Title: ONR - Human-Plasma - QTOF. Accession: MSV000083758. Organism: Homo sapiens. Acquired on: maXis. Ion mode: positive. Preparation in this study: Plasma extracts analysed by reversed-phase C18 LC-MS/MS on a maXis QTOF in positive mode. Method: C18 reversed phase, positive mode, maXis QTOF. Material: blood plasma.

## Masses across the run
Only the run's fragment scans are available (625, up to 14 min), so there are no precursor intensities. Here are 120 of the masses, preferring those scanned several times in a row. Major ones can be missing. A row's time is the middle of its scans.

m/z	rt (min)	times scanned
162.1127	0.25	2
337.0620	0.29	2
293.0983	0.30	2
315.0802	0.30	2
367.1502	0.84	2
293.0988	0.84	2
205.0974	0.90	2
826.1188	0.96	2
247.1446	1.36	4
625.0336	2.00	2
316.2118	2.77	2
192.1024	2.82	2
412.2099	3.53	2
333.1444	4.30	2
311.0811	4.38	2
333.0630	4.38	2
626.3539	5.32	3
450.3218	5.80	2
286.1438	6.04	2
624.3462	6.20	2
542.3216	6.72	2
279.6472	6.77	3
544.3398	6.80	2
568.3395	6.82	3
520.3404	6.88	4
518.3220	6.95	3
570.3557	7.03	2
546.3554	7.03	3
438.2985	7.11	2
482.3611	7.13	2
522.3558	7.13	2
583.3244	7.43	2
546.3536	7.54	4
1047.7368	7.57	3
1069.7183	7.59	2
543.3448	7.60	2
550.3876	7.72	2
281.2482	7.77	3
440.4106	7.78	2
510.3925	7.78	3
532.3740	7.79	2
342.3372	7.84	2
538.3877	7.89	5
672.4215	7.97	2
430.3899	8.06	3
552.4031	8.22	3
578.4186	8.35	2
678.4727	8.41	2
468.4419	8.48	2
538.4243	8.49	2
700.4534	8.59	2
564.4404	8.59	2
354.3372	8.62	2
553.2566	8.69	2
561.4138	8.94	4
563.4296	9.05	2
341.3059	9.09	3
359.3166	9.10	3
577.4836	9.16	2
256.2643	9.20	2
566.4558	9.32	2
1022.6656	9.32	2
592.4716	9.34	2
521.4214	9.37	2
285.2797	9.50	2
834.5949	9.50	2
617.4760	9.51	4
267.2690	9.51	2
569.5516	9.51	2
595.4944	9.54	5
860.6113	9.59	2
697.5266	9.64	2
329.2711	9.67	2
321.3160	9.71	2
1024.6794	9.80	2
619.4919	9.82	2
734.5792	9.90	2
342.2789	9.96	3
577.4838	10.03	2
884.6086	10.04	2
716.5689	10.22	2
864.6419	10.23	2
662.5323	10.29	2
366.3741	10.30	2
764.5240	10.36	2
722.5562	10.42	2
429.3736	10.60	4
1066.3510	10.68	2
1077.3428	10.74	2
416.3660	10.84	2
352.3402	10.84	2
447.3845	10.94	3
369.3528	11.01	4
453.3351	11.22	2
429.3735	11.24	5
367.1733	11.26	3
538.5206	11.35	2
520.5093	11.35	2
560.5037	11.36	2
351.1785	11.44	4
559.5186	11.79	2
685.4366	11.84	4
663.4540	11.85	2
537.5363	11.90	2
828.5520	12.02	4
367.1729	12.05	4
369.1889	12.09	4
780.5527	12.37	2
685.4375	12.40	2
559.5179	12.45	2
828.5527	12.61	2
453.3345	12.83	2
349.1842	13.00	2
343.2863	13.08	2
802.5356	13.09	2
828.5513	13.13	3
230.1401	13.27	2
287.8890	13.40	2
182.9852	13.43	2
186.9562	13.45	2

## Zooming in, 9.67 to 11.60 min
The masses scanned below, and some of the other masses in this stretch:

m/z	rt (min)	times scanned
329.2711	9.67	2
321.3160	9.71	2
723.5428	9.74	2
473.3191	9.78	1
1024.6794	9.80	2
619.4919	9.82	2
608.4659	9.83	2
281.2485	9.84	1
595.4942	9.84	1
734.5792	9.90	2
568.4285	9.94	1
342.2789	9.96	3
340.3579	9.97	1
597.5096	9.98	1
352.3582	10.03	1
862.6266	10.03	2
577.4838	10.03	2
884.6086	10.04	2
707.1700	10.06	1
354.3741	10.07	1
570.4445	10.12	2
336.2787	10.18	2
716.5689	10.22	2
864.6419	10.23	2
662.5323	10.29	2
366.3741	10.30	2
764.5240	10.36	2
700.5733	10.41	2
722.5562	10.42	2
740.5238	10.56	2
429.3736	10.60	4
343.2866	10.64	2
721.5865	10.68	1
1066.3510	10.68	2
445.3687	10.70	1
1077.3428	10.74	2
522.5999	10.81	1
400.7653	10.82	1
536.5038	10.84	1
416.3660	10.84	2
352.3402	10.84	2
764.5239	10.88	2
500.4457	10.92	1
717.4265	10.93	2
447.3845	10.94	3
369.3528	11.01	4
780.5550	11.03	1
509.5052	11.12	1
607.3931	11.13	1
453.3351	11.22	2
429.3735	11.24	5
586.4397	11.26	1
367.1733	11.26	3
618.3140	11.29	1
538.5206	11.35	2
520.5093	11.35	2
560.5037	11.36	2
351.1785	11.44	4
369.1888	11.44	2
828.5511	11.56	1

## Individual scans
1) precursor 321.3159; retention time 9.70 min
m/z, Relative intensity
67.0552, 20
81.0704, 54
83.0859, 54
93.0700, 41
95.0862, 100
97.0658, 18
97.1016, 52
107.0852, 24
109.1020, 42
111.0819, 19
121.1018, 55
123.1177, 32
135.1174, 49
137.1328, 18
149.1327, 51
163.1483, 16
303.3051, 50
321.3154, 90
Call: Ion formula C22H41O+; adduct and structure open.
Peak formulas, by exact mass:
- 321.3154 = precursor
- 303.3051 = C22H39+ (H2O lost)
- 163.1483 = C12H19+
- 149.1327 = C11H17+
- 137.1328 = C10H17+
- 135.1174 = C10H15+
- 123.1177 = C9H15+
- 121.1018 = C9H13+
- 109.1020 = C8H13+
- 107.0852 = C8H11+
- 97.1016 = C7H13+
- 97.0658 = C6H9O+
- 95.0862 = C7H11+
- 93.0700 = C7H9+
- 83.0859 = C6H11+
- 81.0704 = C6H9+
- 67.0552 = C5H7+

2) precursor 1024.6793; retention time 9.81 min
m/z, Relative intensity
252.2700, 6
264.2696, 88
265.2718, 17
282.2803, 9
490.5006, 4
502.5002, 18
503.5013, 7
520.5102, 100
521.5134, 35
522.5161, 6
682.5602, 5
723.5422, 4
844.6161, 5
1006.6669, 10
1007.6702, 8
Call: Ion formula C52H98NO18+; adduct and structure open. Much of the strong signal is not assigned to this ion.

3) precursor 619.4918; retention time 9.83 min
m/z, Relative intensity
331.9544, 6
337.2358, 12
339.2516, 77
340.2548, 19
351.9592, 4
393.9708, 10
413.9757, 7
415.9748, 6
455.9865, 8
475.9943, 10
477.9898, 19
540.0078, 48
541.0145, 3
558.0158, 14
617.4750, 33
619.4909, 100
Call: Tentative composition C36H68NaO6+. This ion alone may not settle the call.

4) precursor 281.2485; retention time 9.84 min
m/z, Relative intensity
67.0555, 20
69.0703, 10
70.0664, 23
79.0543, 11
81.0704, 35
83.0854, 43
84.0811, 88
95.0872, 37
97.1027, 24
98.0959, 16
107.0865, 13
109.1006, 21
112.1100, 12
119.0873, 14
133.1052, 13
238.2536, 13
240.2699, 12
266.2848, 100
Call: Fragments with one fitting formula: 83.0854 C6H11+, 81.0704 C6H9+, 79.0543 C6H7+, 69.0703 C5H9+. No confident formula. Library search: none.

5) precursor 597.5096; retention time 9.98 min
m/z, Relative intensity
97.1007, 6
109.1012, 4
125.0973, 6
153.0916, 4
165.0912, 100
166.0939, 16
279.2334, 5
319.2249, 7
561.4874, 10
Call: Tentative composition C36H69O6+.
Peak formulas, by exact mass:
- 279.2334 = C18H31O2+
- 165.0912 = C10H13O2+
- 153.0916 = C9H13O2+
- 125.0973 = C8H13O+
- 109.1012 = C8H13+
- 97.1007 = C7H13+

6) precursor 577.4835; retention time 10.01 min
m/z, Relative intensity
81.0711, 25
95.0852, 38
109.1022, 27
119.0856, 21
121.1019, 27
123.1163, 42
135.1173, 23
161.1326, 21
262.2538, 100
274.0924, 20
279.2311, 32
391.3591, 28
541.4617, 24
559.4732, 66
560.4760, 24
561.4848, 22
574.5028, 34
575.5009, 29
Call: Ion formula C36H65O5+; adduct and structure open.

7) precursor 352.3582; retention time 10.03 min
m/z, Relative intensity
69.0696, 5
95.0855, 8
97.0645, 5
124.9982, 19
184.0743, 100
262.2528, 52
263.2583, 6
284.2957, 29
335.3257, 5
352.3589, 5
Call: Neutral losses: C5H8 to 284.2957. Fragments with one fitting formula: 95.0855 C7H11+. No confident formula. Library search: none.

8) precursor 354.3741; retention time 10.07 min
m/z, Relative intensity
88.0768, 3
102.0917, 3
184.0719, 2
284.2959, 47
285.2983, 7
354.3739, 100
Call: C23H48NO+; most likely C23H47NO as [M+H]+. No structure assigned.
Peak formulas, by exact mass:
- 354.3739 = precursor
- 284.2959 = C18H38NO+ (C5H10 lost)
- 102.0917 = C5H12NO+
- 88.0768 = C4H10NO+

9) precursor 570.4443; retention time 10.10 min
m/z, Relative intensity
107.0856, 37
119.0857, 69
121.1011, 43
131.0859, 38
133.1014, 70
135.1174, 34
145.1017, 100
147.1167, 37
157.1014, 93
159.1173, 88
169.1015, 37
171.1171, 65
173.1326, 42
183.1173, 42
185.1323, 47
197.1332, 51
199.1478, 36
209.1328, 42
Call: Fragments with one fitting formula: 173.1326 C13H17+, 171.1171 C13H15+, 169.1015 C13H13+, 159.1173 C12H15+, 157.1014 C12H13+, 145.1017 C11H13+, 135.1174 C10H15+, 133.1014 C10H13+, 131.0859 C10H11+, 121.1011 C9H13+, 119.0857 C9H11+, 107.0856 C8H11+. No confident formula. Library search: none.

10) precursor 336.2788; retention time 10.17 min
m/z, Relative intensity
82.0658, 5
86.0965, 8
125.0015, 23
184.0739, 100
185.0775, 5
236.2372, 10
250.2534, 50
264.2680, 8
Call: Fragments with one fitting formula: 86.0965 C5H12N+, 82.0658 C5H8N+. No confident formula. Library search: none.

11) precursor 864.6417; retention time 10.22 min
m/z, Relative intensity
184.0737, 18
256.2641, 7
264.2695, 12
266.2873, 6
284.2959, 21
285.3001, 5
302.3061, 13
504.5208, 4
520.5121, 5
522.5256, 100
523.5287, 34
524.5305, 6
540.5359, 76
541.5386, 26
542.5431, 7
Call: A weak lead: Hex2Cer 34:0;O2, C46H89NO13, [M+H]+.
Peak formulas, by exact mass:
- 540.5359 = C34H70NO3+
- 522.5256 = C34H68NO2+
- 520.5121 = C34H66NO2+
- 302.3061 = C18H40NO2+
- 284.2959 = C18H38NO+
- 264.2695 = C18H34N+
- 256.2641 = C16H34NO+

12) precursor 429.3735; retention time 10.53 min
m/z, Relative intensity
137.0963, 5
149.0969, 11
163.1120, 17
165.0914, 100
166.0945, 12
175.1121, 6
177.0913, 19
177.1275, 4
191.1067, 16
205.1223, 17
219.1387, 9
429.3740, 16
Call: C29H49O2+; most likely C29H48O2 as [M+H]+. No structure assigned. Class: Prenol lipids.
Peak formulas, by exact mass:
- 429.3740 = precursor
- 219.1387 = C14H19O2+
- 205.1223 = C13H17O2+
- 191.1067 = C12H15O2+
- 177.1275 = C12H17O+
- 177.0913 = C11H13O2+
- 175.1121 = C12H15O+
- 165.0914 = C10H13O2+
- 163.1120 = C11H15O+
- 149.0969 = C10H13O+
- 137.0963 = C9H13O+

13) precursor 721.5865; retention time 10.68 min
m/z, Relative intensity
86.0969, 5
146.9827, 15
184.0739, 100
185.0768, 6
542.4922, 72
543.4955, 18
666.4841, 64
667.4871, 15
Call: A weak lead: PC O-31:1, C39H78NO7P, [M+NH4]+.

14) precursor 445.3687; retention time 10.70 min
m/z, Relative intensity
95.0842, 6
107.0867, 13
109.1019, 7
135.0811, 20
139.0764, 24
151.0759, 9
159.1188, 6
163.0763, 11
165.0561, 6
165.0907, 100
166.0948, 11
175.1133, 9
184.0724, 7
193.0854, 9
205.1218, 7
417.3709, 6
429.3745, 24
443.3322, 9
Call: Tentative composition C29H49O3+.
Peak formulas, by exact mass:
- 175.1133 = C12H15O+
- 165.0907 = C10H13O2+
- 165.0561 = C9H9O3+
- 163.0763 = C10H11O2+
- 151.0759 = C9H11O2+
- 139.0764 = C8H11O2+
- 135.0811 = C9H11O+
- 109.1019 = C8H13+
- 107.0867 = C8H11+

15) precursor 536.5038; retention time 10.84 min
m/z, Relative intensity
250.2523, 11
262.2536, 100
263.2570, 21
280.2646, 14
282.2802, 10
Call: A weak lead: Cer 34:2;O2, C34H65NO3, [M+H]+.
Peak formulas, by exact mass:
- 282.2802 = C18H36NO+
- 280.2646 = C18H34NO+
- 262.2536 = C18H32N+

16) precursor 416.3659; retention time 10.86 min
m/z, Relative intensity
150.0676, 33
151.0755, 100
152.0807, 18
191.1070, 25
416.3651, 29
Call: Candidate ion formulas, none certain: C24H51NO2P+ 0.10. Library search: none.

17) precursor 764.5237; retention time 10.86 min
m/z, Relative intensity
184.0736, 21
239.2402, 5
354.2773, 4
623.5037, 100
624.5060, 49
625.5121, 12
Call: Ion formula C43H75NO8P+; adduct and structure open.

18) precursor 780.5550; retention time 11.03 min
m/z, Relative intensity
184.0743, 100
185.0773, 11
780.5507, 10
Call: C44H79NO8P+; most likely C44H78NO8P as [M+H]+. No structure assigned.

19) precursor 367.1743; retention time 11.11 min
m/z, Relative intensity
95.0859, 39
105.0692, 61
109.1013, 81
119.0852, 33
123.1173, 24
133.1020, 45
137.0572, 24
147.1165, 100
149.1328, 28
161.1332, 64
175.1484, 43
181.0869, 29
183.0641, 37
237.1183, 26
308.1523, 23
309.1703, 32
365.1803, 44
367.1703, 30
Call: Tentative composition C19H27O7+. A better scan would help confirm this.
Peak formulas, by exact mass:
- 309.1703 = C17H25O5+ (C2H2O2 lost)
- 181.0869 = C10H13O3+
- 175.1484 = C13H19+
- 161.1332 = C12H17+
- 149.1328 = C11H17+
- 147.1165 = C11H15+
- 133.1020 = C10H13+
- 123.1173 = C9H15+
- 119.0852 = C9H11+
- 109.1013 = C8H13+
- 95.0859 = C7H11+
Structure candidates for C19H28O8 [M+H-H2O]+, most likely first:
- Artesunate, CC1CCC2C(C)C(OC(=O)CCC(=O)O)OC3OC4(C)CCC1C32OO4: 28%
- something else: 72%

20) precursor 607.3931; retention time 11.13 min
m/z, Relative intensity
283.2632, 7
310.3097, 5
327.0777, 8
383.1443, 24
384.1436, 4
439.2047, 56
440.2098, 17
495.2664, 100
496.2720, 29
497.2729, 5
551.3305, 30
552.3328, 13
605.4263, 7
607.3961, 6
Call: C38H56O4P+; most likely C38H55O4P as [M+H]+. No structure assigned. Class: Organic phosphoric acids and derivatives.
Peak formulas, by exact mass:
- 607.3961 = precursor
- 551.3305 = C34H48O4P+ (C4H8 lost)
- 495.2664 = C30H40O4P+
- 439.2047 = C26H32O4P+
Structure candidates for C38H55O4P [M+H]+, most likely first:
- CC(C)(C)c1ccc(OP(=O)(Oc2ccc(C(C)(C)C)cc2C(C)(C)C)Oc2ccc(C(C)(C)C)cc2C(C)(C)C)cc1 (in silico): 20%
- something else: 80%

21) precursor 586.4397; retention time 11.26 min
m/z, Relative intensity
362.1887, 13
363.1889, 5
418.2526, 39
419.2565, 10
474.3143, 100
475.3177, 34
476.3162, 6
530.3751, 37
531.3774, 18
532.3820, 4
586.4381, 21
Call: C36H61NO3P+; most likely C36H60NO3P as [M+H]+. No structure assigned.
Peak formulas, by exact mass:
- 586.4381 = precursor
- 474.3143 = C28H45NO3P+
- 418.2526 = C24H37NO3P+
- 362.1887 = C20H29NO3P+
Structure candidates for C36H60NO3P [M+H]+, most likely first:
- CCCCN(CCCC)P(=O)(Oc1ccc(C(C)(C)C)cc1C(C)(C)C)Oc1ccc(C(C)(C)C)cc1C(C)(C)C (in silico): 11%
- CC(C)(C)c1cc(C(C)(C)C)c(OP(N)(=O)Oc2c(C(C)(C)C)cc(C(C)(C)C)cc2C(C)(C)C)c(C(C)(C)C)c1 (in silico): 3%
- something else: 86%

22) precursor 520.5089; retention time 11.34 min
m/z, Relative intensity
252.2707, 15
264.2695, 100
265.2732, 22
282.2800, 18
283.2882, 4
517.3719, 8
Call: ceramide; Cer 18:1;O2/16:0; C34H67NO3; [M+H-H2O]+. Double-bond positions are not determined.
Peak formulas, by exact mass:
- 282.2800 = C18H36NO+
- 264.2695 = C18H34N+

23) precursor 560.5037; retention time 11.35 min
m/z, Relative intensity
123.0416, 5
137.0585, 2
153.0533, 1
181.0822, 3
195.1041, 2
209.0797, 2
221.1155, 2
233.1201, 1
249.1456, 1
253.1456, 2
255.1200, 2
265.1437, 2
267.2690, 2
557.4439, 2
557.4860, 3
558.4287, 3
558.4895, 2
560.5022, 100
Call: Ion formula C34H67NNaO3+; adduct and structure open. This ion alone may not settle the call.

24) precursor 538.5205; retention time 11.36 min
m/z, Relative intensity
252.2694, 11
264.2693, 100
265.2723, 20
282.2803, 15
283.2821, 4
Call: Elutes with scan 22, and the two masses fit one molecule, C34H67NO3, as [M+H-H2O]+ there and [M+H]+ here. Level 3: Cer 18:1;O2/16:0 | C34H67NO3 | [M+H]+.
Peak formulas, by exact mass:
- 282.2803 = C18H36NO+
- 264.2693 = C18H34N+
- 252.2694 = C17H34N+

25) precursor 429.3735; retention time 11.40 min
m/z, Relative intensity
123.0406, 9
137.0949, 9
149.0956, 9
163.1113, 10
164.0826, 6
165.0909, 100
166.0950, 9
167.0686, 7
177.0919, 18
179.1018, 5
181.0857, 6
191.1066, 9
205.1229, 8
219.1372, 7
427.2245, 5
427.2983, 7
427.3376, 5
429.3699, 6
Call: Ion formula C29H49O2+; adduct and structure open.
Peak formulas, by exact mass:
- 429.3699 = precursor
- 205.1229 = C13H17O2+
- 191.1066 = C12H15O2+
- 177.0919 = C11H13O2+
- 165.0909 = C10H13O2+
- 163.1113 = C11H15O+
- 149.0956 = C10H13O+

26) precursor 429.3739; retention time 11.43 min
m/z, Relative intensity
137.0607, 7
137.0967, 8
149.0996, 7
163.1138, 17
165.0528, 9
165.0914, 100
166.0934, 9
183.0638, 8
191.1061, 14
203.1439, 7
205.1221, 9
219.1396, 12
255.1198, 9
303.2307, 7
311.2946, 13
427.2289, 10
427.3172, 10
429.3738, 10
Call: Ion formula C29H49O2+; adduct and structure open.
Peak formulas, by exact mass:
- 429.3738 = precursor
- 311.2946 = C20H39O2+
- 219.1396 = C14H19O2+
- 205.1221 = C13H17O2+
- 203.1439 = C14H19O+
- 165.0914 = C10H13O2+
- 137.0967 = C9H13O+
- 137.0607 = C8H9O2+

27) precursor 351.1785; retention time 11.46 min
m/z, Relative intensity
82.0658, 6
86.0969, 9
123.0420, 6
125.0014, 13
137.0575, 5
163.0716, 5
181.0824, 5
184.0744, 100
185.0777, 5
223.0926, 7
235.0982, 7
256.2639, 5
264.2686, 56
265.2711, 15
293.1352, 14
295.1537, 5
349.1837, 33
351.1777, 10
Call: Fragments with one fitting formula: 86.0969 C5H12N+, 82.0658 C5H8N+. No confident formula. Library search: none.

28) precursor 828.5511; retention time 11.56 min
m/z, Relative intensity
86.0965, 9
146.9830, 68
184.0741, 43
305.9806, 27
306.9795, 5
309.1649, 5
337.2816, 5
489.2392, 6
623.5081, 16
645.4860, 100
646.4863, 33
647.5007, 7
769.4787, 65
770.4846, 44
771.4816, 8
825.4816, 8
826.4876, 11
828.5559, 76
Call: Ion formula C46H80NNaO8P+; adduct and structure open.
Peak formulas, by exact mass:
- 828.5559 = precursor
- 769.4787 = C43H71NaO8P+ (C3H9N lost)
- 489.2392 = C25H39NaO6P+
- 309.1649 = C24H21+
- 146.9830 = C2H5NaO4P+
- 86.0965 = C5H12N+

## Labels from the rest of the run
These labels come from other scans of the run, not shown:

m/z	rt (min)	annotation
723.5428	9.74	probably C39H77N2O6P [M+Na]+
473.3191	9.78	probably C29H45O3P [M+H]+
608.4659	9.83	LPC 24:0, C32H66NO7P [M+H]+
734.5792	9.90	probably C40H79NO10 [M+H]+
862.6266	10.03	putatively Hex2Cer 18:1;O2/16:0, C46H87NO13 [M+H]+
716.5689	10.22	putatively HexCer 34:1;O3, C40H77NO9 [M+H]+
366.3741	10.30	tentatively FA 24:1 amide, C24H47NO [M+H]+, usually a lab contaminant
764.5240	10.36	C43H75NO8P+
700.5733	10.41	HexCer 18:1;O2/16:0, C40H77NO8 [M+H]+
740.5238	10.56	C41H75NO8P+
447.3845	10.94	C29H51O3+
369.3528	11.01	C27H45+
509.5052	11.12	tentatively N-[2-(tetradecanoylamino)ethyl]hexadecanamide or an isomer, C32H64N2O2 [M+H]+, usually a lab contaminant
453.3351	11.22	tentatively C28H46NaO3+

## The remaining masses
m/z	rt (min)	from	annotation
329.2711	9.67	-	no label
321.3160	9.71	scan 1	C22H41O+
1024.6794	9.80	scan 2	probably C52H98NO18+ (the spectrum may be mixed)
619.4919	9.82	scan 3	tentatively C36H68NaO6+
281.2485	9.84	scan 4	no label
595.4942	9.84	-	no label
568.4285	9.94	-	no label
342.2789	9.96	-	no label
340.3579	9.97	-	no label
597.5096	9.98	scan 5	tentatively C36H69O6+
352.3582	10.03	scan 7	no label
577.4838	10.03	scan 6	probably C36H65O5+
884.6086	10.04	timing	probably [M+Na]+ of the molecule that gives 862.6266 (putatively Hex2Cer 18:1;O2/16:0)
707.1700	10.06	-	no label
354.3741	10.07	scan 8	probably C23H47NO [M+H]+
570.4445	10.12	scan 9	no label
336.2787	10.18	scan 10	no label
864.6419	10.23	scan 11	tentatively Hex2Cer 34:0;O2, C46H89NO13 [M+H]+
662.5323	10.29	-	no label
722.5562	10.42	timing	probably [M+Na]+ of the molecule that gives 700.5733 (HexCer 18:1;O2/16:0)
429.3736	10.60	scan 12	probably C29H48O2 [M+H]+
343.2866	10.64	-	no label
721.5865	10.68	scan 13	tentatively PC O-31:1, C39H78NO7P [M+NH4]+
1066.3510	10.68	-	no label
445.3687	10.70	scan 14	tentatively C29H49O3+
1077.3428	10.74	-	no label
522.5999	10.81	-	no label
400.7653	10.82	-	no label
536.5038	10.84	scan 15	tentatively Cer 34:2;O2, C34H65NO3 [M+H]+
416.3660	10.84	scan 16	no label
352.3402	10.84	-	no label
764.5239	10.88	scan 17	probably C43H75NO8P+
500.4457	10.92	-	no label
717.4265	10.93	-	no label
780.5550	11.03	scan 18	probably C44H78NO8P [M+H]+
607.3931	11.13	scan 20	probably C38H55O4P [M+H]+
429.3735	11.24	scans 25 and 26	C29H49O2+
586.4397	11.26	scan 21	probably C36H60NO3P [M+H]+
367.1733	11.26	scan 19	tentatively C19H27O7+
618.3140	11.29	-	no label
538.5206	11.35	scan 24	Cer 18:1;O2/16:0, C34H67NO3 [M+H]+
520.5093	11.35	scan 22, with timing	probably [M+H-H2O]+ of the molecule that gives 538.5206 (Cer 18:1;O2/16:0)
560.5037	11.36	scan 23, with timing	probably [M+Na]+ of the molecule that gives 538.5206 (Cer 18:1;O2/16:0)
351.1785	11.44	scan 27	no label
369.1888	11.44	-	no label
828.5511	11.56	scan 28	C46H80NNaO8P+

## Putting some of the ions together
- At 10.03 min, 2 masses probably come from one molecule, putatively Hex2Cer 18:1;O2/16:0 (C46H87NO13): 862.6266 [M+H]+ and 884.6086 [M+Na]+.
- At 10.41 min, 2 masses probably come from one molecule, HexCer 18:1;O2/16:0 (C40H77NO8): 700.5733 [M+H]+ and 722.5562 [M+Na]+.
- At 11.35 min, 3 masses probably come from one molecule, Cer 18:1;O2/16:0 (C34H67NO3): 538.5206 [M+H]+, 560.5037 [M+Na]+ and 520.5093 [M+H-H2O]+.